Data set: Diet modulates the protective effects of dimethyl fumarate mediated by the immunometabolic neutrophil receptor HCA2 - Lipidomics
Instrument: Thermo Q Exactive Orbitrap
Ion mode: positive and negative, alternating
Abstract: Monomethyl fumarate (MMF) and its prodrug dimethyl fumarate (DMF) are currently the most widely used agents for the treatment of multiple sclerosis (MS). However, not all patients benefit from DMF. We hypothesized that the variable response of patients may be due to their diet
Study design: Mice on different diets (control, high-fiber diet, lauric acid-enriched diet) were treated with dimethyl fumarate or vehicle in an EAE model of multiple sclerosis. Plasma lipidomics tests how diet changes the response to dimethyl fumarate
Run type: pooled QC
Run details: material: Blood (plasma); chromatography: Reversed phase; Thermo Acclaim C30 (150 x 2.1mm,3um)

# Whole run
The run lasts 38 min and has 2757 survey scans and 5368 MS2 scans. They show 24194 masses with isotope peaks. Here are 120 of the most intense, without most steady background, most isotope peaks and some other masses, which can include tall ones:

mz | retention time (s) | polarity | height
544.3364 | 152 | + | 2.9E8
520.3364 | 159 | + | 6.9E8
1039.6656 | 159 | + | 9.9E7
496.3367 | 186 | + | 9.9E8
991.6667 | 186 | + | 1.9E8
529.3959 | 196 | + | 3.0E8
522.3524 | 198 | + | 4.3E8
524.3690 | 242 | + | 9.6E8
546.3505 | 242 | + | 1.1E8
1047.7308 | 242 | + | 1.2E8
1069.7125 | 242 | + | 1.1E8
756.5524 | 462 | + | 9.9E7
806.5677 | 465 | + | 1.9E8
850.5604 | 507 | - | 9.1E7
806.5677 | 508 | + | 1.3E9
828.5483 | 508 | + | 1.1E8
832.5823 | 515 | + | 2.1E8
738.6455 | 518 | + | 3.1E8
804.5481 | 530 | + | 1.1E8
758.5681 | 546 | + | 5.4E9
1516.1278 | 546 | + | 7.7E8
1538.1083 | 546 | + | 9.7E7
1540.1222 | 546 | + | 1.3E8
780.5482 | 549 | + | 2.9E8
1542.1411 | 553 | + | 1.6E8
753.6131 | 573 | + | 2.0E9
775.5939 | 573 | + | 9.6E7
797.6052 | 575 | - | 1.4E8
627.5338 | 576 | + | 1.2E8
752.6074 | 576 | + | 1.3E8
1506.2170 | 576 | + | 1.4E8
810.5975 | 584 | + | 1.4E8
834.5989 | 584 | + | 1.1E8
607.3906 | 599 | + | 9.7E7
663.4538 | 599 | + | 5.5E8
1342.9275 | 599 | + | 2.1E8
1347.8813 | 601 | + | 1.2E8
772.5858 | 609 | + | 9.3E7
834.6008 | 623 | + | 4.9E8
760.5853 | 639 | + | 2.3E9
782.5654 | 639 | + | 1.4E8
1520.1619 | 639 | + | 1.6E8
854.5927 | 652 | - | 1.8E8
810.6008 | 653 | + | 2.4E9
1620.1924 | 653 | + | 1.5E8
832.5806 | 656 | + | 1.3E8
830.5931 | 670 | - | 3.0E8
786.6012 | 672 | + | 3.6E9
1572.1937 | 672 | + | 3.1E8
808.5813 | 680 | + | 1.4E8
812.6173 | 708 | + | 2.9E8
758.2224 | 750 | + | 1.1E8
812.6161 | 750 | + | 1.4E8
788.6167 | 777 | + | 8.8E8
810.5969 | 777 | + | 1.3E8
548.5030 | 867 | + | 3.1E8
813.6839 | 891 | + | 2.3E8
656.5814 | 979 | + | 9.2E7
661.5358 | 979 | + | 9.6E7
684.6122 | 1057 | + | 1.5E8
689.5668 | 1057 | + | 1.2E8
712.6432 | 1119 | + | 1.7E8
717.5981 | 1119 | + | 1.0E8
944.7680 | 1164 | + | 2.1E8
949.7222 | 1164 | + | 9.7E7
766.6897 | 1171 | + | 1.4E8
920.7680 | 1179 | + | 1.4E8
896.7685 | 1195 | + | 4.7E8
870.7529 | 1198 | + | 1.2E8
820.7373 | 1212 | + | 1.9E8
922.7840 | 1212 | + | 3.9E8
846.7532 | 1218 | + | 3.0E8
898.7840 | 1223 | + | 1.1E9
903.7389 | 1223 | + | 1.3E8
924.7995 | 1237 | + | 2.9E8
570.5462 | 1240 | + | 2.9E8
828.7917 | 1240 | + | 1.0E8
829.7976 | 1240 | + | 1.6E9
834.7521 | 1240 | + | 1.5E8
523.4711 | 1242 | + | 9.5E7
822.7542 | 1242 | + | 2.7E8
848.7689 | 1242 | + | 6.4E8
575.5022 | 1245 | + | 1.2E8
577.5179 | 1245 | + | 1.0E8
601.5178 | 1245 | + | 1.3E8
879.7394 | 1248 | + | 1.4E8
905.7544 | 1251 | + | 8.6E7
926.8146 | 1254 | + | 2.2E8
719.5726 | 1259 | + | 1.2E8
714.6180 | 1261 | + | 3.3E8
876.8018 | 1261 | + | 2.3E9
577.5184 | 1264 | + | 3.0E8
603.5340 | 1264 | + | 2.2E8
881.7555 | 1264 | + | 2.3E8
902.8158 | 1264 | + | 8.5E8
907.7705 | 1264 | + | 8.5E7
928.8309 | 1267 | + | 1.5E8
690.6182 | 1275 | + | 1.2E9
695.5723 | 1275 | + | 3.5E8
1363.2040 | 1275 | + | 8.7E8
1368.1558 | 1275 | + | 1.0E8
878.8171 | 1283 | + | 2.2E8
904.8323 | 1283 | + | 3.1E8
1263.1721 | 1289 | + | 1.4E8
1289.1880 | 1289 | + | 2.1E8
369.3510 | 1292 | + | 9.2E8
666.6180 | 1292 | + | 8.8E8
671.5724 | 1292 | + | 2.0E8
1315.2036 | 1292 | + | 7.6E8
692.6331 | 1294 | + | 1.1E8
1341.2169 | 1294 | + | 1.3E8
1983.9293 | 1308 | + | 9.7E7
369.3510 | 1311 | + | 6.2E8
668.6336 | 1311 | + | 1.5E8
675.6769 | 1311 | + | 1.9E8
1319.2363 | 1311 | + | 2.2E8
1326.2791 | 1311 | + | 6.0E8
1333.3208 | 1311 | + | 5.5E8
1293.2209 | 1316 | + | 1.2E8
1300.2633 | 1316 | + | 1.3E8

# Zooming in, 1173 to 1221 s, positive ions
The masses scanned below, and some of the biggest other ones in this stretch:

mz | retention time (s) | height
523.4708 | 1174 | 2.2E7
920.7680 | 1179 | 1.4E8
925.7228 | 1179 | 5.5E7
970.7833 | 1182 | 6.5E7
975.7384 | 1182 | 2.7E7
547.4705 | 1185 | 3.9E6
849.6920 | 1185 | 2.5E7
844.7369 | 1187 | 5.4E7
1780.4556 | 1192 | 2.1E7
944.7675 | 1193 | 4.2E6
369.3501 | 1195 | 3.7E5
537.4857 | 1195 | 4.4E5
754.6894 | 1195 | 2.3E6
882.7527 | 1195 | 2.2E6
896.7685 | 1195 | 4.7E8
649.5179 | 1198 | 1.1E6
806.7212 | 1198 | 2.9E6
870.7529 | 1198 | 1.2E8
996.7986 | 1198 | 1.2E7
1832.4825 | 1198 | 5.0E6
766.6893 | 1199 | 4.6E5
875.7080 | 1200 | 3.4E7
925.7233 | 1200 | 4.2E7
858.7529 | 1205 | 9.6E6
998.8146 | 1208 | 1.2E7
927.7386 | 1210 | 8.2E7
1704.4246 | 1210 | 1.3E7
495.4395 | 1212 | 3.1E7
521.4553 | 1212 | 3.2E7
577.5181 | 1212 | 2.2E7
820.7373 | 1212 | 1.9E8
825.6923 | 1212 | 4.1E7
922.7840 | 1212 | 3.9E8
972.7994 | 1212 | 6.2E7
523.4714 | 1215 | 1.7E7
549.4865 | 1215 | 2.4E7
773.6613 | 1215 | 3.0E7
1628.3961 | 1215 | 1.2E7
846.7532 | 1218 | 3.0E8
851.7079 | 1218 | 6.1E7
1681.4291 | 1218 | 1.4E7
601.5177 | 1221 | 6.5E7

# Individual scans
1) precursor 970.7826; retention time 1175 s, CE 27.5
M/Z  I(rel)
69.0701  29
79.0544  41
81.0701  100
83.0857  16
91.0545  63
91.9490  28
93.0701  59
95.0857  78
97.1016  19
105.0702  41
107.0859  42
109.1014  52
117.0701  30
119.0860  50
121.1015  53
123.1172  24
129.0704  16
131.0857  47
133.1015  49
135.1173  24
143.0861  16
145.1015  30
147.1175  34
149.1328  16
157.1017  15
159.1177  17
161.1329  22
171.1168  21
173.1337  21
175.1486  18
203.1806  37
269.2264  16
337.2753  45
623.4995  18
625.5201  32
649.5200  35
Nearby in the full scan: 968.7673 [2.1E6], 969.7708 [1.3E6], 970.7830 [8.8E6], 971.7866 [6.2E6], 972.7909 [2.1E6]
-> Lipid: TG 60:11 (C63H100O6, [M+NH4]+).
Assigned peaks: m/z 649.5200 C43H69O4+; m/z 625.5201 C41H69O4+; m/z 337.2753 C21H37O3+; m/z 269.2264 C20H29+; m/z 203.1806 C15H23+; m/z 175.1486 C13H19+; m/z 173.1337 C13H17+; m/z 171.1168 C13H15+; m/z 161.1329 C12H17+; m/z 159.1177 C12H15+; m/z 157.1017 C12H13+; m/z 149.1328 C11H17+; m/z 147.1175 C11H15+; m/z 145.1015 C11H13+; m/z 143.0861 C11H11+; m/z 135.1173 C10H15+; m/z 133.1015 C10H13+; m/z 131.0857 C10H11+; m/z 129.0704 C10H9+; m/z 123.1172 C9H15+; m/z 121.1015 C9H13+; m/z 119.0860 C9H11+; m/z 117.0701 C9H9+; m/z 109.1014 C8H13+; m/z 107.0859 C8H11+; m/z 105.0702 C8H9+; m/z 97.1016 C7H13+; m/z 95.0857 C7H11+; m/z 93.0701 C7H9+; m/z 91.0545 C7H7+; m/z 83.0857 C6H11+; m/z 81.0701 C6H9+; m/z 79.0544 C6H7+; m/z 69.0701 C5H9+

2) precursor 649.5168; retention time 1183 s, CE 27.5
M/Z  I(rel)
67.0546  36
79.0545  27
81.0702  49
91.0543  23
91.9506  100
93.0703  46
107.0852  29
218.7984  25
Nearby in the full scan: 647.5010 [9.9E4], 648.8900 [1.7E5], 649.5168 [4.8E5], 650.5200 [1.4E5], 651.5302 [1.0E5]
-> No annotation.

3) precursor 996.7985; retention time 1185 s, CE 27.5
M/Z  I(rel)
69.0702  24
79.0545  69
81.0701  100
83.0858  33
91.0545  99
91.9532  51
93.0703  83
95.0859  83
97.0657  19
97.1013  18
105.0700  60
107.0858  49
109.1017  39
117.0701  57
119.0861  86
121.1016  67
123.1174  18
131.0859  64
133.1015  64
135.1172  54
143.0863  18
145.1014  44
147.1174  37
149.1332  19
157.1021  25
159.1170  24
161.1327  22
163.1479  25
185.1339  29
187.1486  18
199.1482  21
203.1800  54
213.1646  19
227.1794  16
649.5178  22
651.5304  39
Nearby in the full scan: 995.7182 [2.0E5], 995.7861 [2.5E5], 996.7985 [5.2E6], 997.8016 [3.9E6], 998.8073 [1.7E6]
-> Ion formula probably C65H106NO6+.
Assigned peaks: m/z 649.5178 C43H69O4+; m/z 227.1794 C17H23+; m/z 213.1646 C16H21+; m/z 203.1800 C15H23+; m/z 199.1482 C15H19+; m/z 187.1486 C14H19+; m/z 185.1339 C14H17+; m/z 163.1479 C12H19+; m/z 161.1327 C12H17+; m/z 159.1170 C12H15+; m/z 157.1021 C12H13+; m/z 149.1332 C11H17+; m/z 147.1174 C11H15+; m/z 145.1014 C11H13+; m/z 143.0863 C11H11+; m/z 135.1172 C10H15+; m/z 133.1015 C10H13+; m/z 131.0859 C10H11+; m/z 123.1174 C9H15+; m/z 121.1016 C9H13+; m/z 119.0861 C9H11+; m/z 117.0701 C9H9+; m/z 109.1017 C8H13+; m/z 107.0858 C8H11+; m/z 105.0700 C8H9+; m/z 97.1013 C7H13+; m/z 97.0657 C6H9O+; m/z 95.0859 C7H11+; m/z 93.0703 C7H9+; m/z 91.0545 C7H7+; m/z 83.0858 C6H11+; m/z 81.0701 C6H9+; m/z 79.0545 C6H7+; m/z 69.0702 C5H9+

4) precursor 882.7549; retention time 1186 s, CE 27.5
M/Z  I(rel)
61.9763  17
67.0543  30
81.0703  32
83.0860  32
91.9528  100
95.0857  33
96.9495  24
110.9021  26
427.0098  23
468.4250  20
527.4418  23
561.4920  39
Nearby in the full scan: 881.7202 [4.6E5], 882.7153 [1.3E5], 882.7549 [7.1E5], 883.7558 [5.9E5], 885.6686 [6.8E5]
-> Ion formula probably C56H100NO6+.

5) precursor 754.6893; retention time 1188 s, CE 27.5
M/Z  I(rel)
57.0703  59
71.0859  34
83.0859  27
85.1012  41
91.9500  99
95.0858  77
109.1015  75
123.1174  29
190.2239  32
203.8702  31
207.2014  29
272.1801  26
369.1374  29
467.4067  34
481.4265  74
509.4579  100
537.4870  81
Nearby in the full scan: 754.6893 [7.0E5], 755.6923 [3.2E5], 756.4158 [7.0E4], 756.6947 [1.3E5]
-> The ion is C46H92NO6+. Likely class: Glycerolipids.
Assigned peaks: m/z 537.4870 C34H65O4+; m/z 509.4579 C32H61O4+; m/z 481.4265 C30H57O4+; m/z 272.1801 C18H24O2+•; m/z 123.1174 C9H15+; m/z 109.1015 C8H13+; m/z 95.0858 C7H11+; m/z 85.1012 C6H13+; m/z 83.0859 C6H11+; m/z 71.0859 C5H11+; m/z 57.0703 C4H9+

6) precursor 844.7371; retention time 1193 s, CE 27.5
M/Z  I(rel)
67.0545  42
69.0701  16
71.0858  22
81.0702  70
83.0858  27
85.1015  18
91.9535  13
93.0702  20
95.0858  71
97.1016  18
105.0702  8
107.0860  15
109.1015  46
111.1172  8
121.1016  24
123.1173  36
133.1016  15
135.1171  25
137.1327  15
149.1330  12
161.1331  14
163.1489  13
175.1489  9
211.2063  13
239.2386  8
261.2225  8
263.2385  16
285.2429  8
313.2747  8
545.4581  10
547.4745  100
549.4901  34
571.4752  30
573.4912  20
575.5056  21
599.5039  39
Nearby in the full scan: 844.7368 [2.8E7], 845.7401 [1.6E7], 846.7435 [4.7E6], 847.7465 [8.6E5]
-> Level 3: TG 50:4 | C53H94O6 | [M+NH4]+. Only the total of carbons and double bonds is known.
Assigned peaks: m/z 599.5039 C39H67O4+; m/z 575.5056 C37H67O4+; m/z 573.4912 C37H65O4+; m/z 571.4752 C37H63O4+; m/z 549.4901 C35H65O4+; m/z 547.4745 C35H63O4+; m/z 545.4581 C35H61O4+; m/z 313.2747 C19H37O3+; m/z 285.2429 C17H33O3+; m/z 263.2385 C18H31O+; m/z 261.2225 C18H29O+; m/z 239.2386 C16H31O+; m/z 211.2063 C14H27O+; m/z 175.1489 C13H19+; m/z 163.1489 C12H19+; m/z 161.1331 C12H17+; m/z 149.1330 C11H17+; m/z 137.1327 C10H17+; m/z 135.1171 C10H15+; m/z 133.1016 C10H13+; m/z 123.1173 C9H15+; m/z 121.1016 C9H13+; m/z 111.1172 C8H15+; m/z 109.1015 C8H13+; m/z 107.0860 C8H11+; m/z 105.0702 C8H9+; m/z 97.1016 C7H13+; m/z 95.0858 C7H11+; m/z 93.0702 C7H9+; m/z 85.1015 C6H13+; m/z 83.0858 C6H11+; m/z 81.0702 C6H9+; m/z 71.0858 C5H11+; m/z 69.0701 C5H9+; m/z 67.0545 C5H7+

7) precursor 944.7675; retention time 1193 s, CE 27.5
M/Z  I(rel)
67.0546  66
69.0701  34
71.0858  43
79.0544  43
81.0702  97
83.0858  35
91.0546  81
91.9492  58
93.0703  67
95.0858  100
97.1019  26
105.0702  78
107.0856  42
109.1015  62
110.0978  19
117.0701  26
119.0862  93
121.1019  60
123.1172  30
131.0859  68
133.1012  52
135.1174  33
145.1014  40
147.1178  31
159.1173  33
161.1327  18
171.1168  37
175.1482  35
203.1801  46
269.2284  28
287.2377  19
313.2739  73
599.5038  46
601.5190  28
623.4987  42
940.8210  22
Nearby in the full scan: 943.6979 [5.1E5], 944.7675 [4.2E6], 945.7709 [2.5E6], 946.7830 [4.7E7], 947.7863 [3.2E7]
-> The ion is C61H102NO6+. Likely class: Glycerolipids.
Assigned peaks: m/z 601.5190 C39H69O4+; m/z 599.5038 C39H67O4+; m/z 313.2739 C19H37O3+; m/z 287.2377 C20H31O+; m/z 269.2284 C20H29+; m/z 203.1801 C15H23+; m/z 175.1482 C13H19+; m/z 171.1168 C13H15+; m/z 161.1327 C12H17+; m/z 159.1173 C12H15+; m/z 147.1178 C11H15+; m/z 145.1014 C11H13+; m/z 135.1174 C10H15+; m/z 133.1012 C10H13+; m/z 131.0859 C10H11+; m/z 123.1172 C9H15+; m/z 121.1019 C9H13+; m/z 119.0862 C9H11+; m/z 117.0701 C9H9+; m/z 109.1015 C8H13+; m/z 107.0856 C8H11+; m/z 105.0702 C8H9+; m/z 97.1019 C7H13+; m/z 95.0858 C7H11+; m/z 93.0703 C7H9+; m/z 91.0546 C7H7+; m/z 83.0858 C6H11+; m/z 81.0702 C6H9+; m/z 79.0544 C6H7+; m/z 71.0858 C5H11+; m/z 69.0701 C5H9+; m/z 67.0546 C5H7+

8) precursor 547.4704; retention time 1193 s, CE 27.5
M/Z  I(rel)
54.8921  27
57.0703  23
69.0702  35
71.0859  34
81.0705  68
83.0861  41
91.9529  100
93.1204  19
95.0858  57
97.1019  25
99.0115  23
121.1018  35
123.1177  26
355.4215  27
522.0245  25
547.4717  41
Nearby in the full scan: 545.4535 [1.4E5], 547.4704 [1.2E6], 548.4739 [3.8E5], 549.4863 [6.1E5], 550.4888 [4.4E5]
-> Ion formula probably C35H63O4+.
Assigned peaks: m/z 547.4717 precursor; m/z 123.1177 C9H15+; m/z 121.1018 C9H13+; m/z 97.1019 C7H13+; m/z 95.0858 C7H11+; m/z 83.0861 C6H11+; m/z 81.0705 C6H9+; m/z 71.0859 C5H11+; m/z 69.0702 C5H9+; m/z 57.0703 C4H9+

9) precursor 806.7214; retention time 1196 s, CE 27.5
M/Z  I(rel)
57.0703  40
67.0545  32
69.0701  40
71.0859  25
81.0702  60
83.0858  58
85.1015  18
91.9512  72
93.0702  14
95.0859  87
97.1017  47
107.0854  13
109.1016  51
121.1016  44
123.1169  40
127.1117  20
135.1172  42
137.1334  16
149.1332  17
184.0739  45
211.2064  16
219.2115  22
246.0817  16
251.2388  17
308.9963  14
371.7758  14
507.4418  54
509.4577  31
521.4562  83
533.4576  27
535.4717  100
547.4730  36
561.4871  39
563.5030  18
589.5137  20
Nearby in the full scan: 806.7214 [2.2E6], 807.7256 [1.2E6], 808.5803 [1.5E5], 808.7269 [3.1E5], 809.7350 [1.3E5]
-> [M+NH4]+ of TG 47:2, C50H92O6 (rule-based lipid annotation). Only the total of carbons and double bonds is known.
Assigned peaks: m/z 563.5030 C36H67O4+; m/z 561.4871 C36H65O4+; m/z 547.4730 C35H63O4+; m/z 535.4717 C34H63O4+; m/z 533.4576 C34H61O4+; m/z 521.4562 C33H61O4+; m/z 509.4577 C32H61O4+; m/z 507.4418 C32H59O4+; m/z 251.2388 C17H31O+; m/z 219.2115 C16H27+; m/z 211.2064 C14H27O+; m/z 149.1332 C11H17+; m/z 137.1334 C10H17+; m/z 135.1172 C10H15+; m/z 127.1117 C8H15O+; m/z 123.1169 C9H15+; m/z 121.1016 C9H13+; m/z 109.1016 C8H13+; m/z 107.0854 C8H11+; m/z 97.1017 C7H13+; m/z 95.0859 C7H11+; m/z 93.0702 C7H9+; m/z 85.1015 C6H13+; m/z 83.0858 C6H11+; m/z 81.0702 C6H9+; m/z 71.0859 C5H11+; m/z 69.0701 C5H9+; m/z 67.0545 C5H7+; m/z 57.0703 C4H9+

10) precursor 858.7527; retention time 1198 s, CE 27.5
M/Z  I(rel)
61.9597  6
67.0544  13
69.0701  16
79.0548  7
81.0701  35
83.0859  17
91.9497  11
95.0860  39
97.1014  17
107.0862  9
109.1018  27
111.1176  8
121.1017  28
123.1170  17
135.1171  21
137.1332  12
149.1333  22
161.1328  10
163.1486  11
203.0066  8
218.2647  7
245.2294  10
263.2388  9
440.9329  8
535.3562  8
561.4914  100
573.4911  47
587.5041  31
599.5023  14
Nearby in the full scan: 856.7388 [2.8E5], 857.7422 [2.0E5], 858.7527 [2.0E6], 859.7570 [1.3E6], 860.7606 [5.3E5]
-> Level 3: TG 51:4 | C54H96O6 | [M+NH4]+. Only the total of carbons and double bonds is known.
Assigned peaks: m/z 599.5023 C39H67O4+; m/z 587.5041 C38H67O4+; m/z 573.4911 C37H65O4+; m/z 561.4914 C36H65O4+; m/z 263.2388 C18H31O+; m/z 163.1486 C12H19+; m/z 161.1328 C12H17+; m/z 149.1333 C11H17+; m/z 137.1332 C10H17+; m/z 135.1171 C10H15+; m/z 123.1170 C9H15+; m/z 121.1017 C9H13+; m/z 111.1176 C8H15+; m/z 109.1018 C8H13+; m/z 107.0862 C8H11+; m/z 97.1014 C7H13+; m/z 95.0860 C7H11+; m/z 83.0859 C6H11+; m/z 81.0701 C6H9+; m/z 79.0548 C6H7+; m/z 69.0701 C5H9+; m/z 67.0544 C5H7+

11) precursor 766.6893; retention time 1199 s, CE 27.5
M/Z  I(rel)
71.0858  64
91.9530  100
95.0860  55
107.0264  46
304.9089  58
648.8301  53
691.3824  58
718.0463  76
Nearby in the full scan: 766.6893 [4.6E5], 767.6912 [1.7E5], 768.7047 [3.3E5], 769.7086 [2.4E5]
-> The ion is C47H92NO6+. A better scan would help confirm this. Much of the strong signal is not assigned to this ion.

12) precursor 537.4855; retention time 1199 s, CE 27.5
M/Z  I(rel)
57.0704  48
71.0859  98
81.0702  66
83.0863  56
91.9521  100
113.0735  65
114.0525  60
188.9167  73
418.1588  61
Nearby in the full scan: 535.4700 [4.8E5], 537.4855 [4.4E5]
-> Comes out with scan 5, whose fragments include this mass, so it may be a piece broken off in the ion source. From this scan alone: The ion is C34H65O4+. A better scan would help confirm this. Much of the strong signal is not assigned to this ion.

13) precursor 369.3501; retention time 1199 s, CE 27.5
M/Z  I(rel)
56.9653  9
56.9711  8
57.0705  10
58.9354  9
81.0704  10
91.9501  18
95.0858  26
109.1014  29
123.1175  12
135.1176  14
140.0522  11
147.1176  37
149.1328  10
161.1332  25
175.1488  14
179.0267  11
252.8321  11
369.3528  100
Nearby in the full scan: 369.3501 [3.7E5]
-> Tentatively 5-beta-cholestan-3-beta,6-beta-diol, CC(C)CCCC(C)C1CCC2C3CC(O)C4CC(O)CCC4(C)C3CCC12C or a related isomer (C27H48O2, [M+H-2H2O]+). Likely class: Steroids and steroid derivatives.
Assigned peaks: m/z 369.3528 precursor; m/z 175.1488 C13H19+; m/z 161.1332 C12H17+; m/z 149.1328 C11H17+; m/z 147.1176 C11H15+; m/z 135.1176 C10H15+; m/z 123.1175 C9H15+; m/z 109.1014 C8H13+; m/z 95.0858 C7H11+; m/z 81.0704 C6H9+; m/z 57.0705 C4H9+

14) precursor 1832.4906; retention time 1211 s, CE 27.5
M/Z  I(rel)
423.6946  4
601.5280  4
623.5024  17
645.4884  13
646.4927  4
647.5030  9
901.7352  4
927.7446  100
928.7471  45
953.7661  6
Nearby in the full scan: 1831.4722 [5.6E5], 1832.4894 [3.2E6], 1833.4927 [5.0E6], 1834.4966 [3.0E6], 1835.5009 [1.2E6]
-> Ion formula probably C118H200NaO12+. Another ion of the same compound would help confirm this. Much of the strong signal is not assigned to this ion.

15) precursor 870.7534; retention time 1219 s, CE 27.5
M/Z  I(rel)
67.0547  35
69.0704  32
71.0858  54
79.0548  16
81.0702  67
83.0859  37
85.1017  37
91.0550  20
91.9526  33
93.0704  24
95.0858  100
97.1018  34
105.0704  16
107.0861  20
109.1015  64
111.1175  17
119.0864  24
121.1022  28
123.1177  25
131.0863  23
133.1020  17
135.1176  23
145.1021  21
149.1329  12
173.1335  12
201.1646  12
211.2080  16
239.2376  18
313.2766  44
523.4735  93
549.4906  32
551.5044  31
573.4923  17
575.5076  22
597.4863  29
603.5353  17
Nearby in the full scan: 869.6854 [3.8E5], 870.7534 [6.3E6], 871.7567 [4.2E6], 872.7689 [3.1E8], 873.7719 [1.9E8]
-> Level 3: TG 52:5 | C55H96O6 | [M+NH4]+.
Assigned peaks: m/z 603.5353 C39H71O4+; m/z 597.4863 C39H65O4+; m/z 575.5076 C37H67O4+; m/z 573.4923 C37H65O4+; m/z 551.5044 C35H67O4+; m/z 549.4906 C35H65O4+; m/z 523.4735 C33H63O4+; m/z 313.2766 C19H37O3+; m/z 239.2376 C16H31O+; m/z 201.1646 C15H21+; m/z 173.1335 C13H17+; m/z 149.1329 C11H17+; m/z 145.1021 C11H13+; m/z 135.1176 C10H15+; m/z 133.1020 C10H13+; m/z 131.0863 C10H11+; m/z 123.1177 C9H15+; m/z 121.1022 C9H13+; m/z 119.0864 C9H11+; m/z 111.1175 C8H15+; m/z 109.1015 C8H13+; m/z 107.0861 C8H11+; m/z 105.0704 C8H9+; m/z 97.1018 C7H13+; m/z 95.0858 C7H11+; m/z 93.0704 C7H9+; m/z 91.0550 C7H7+; m/z 85.1017 C6H13+; m/z 83.0859 C6H11+; m/z 81.0702 C6H9+; m/z 79.0548 C6H7+; m/z 71.0858 C5H11+; m/z 69.0704 C5H9+; m/z 67.0547 C5H7+

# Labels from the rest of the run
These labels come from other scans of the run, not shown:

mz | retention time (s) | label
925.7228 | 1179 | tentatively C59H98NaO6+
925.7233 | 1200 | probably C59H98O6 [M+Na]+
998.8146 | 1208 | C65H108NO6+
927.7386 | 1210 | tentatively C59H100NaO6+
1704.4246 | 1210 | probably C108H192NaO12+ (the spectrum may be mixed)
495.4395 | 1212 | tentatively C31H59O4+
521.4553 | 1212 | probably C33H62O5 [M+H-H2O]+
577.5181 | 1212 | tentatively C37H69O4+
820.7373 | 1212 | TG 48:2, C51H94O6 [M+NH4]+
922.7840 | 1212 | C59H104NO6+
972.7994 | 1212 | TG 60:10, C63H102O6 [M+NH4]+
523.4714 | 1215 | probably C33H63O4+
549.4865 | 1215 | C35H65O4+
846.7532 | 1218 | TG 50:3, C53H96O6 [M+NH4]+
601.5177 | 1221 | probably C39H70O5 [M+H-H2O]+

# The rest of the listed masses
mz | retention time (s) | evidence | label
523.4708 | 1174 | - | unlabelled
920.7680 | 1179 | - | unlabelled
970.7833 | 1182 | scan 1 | TG 60:11, C63H100O6 [M+NH4]+
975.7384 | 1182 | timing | probably [M+Na]+ of the molecule that gives 970.7833 (TG 60:11)
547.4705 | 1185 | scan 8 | tentatively C35H63O4+
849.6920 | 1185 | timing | probably [M+Na]+ of the molecule that gives 844.7369 (TG 50:4)
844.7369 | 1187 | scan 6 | TG 50:4, C53H94O6 [M+NH4]+
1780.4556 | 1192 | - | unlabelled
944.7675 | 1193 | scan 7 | C61H102NO6+
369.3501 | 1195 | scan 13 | tentatively 5-beta-cholestan-3-beta,6-beta-diol or an isomer, C27H48O2 [M+H-2H2O]+
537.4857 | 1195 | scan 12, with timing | C34H65O4+, probably an in-source fragment of the molecule that gives 754.6894 (C46H92NO6+)
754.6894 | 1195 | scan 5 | C46H92NO6+
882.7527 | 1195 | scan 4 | tentatively C56H100NO6+
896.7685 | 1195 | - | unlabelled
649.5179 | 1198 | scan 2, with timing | probably an in-source fragment of the molecule that gives 996.7986 (tentatively C65H106NO6+)
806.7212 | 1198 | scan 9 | TG 47:2, C50H92O6 [M+NH4]+
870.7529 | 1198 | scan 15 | TG 52:5, C55H96O6 [M+NH4]+
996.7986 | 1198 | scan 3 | tentatively C65H106NO6+
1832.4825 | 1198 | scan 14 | tentatively C118H200NaO12+ (the spectrum may be mixed)
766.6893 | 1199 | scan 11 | probably C47H92NO6+ (the spectrum may be mixed)
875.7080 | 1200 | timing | probably [M+Na]+ of the molecule that gives 870.7529 (TG 52:5)
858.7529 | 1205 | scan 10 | TG 51:4, C54H96O6 [M+NH4]+
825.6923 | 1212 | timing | probably [M+Na]+ of the molecule that gives 820.7373 (TG 48:2)
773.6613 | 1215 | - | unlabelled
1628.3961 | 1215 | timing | probably [2M+Na]+ of the molecule that gives 820.7373 (TG 48:2)
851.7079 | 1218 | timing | probably [M+Na]+ of the molecule that gives 846.7532 (TG 50:3)
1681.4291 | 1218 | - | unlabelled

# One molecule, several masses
- At 1182 s, 2 masses probably come from one molecule, TG 60:11 (C63H100O6): 970.7833 [M+NH4]+ and 975.7384 [M+Na]+.
- At 1187 s, 2 masses probably come from one molecule, TG 50:4 (C53H94O6): 844.7369 [M+NH4]+ and 849.6920 [M+Na]+.
- At 1198 s, 2 masses probably come from one molecule, TG 52:5 (C55H96O6): 870.7529 [M+NH4]+ and 875.7080 [M+Na]+.
- At 1212 s, 3 masses probably come from one molecule, TG 48:2 (C51H94O6): 820.7373 [M+NH4]+, 825.6923 [M+Na]+ and 1628.3961 [2M+Na]+.
- At 1218 s, 2 masses probably come from one molecule, TG 50:3 (C53H96O6): 846.7532 [M+NH4]+ and 851.7079 [M+Na]+.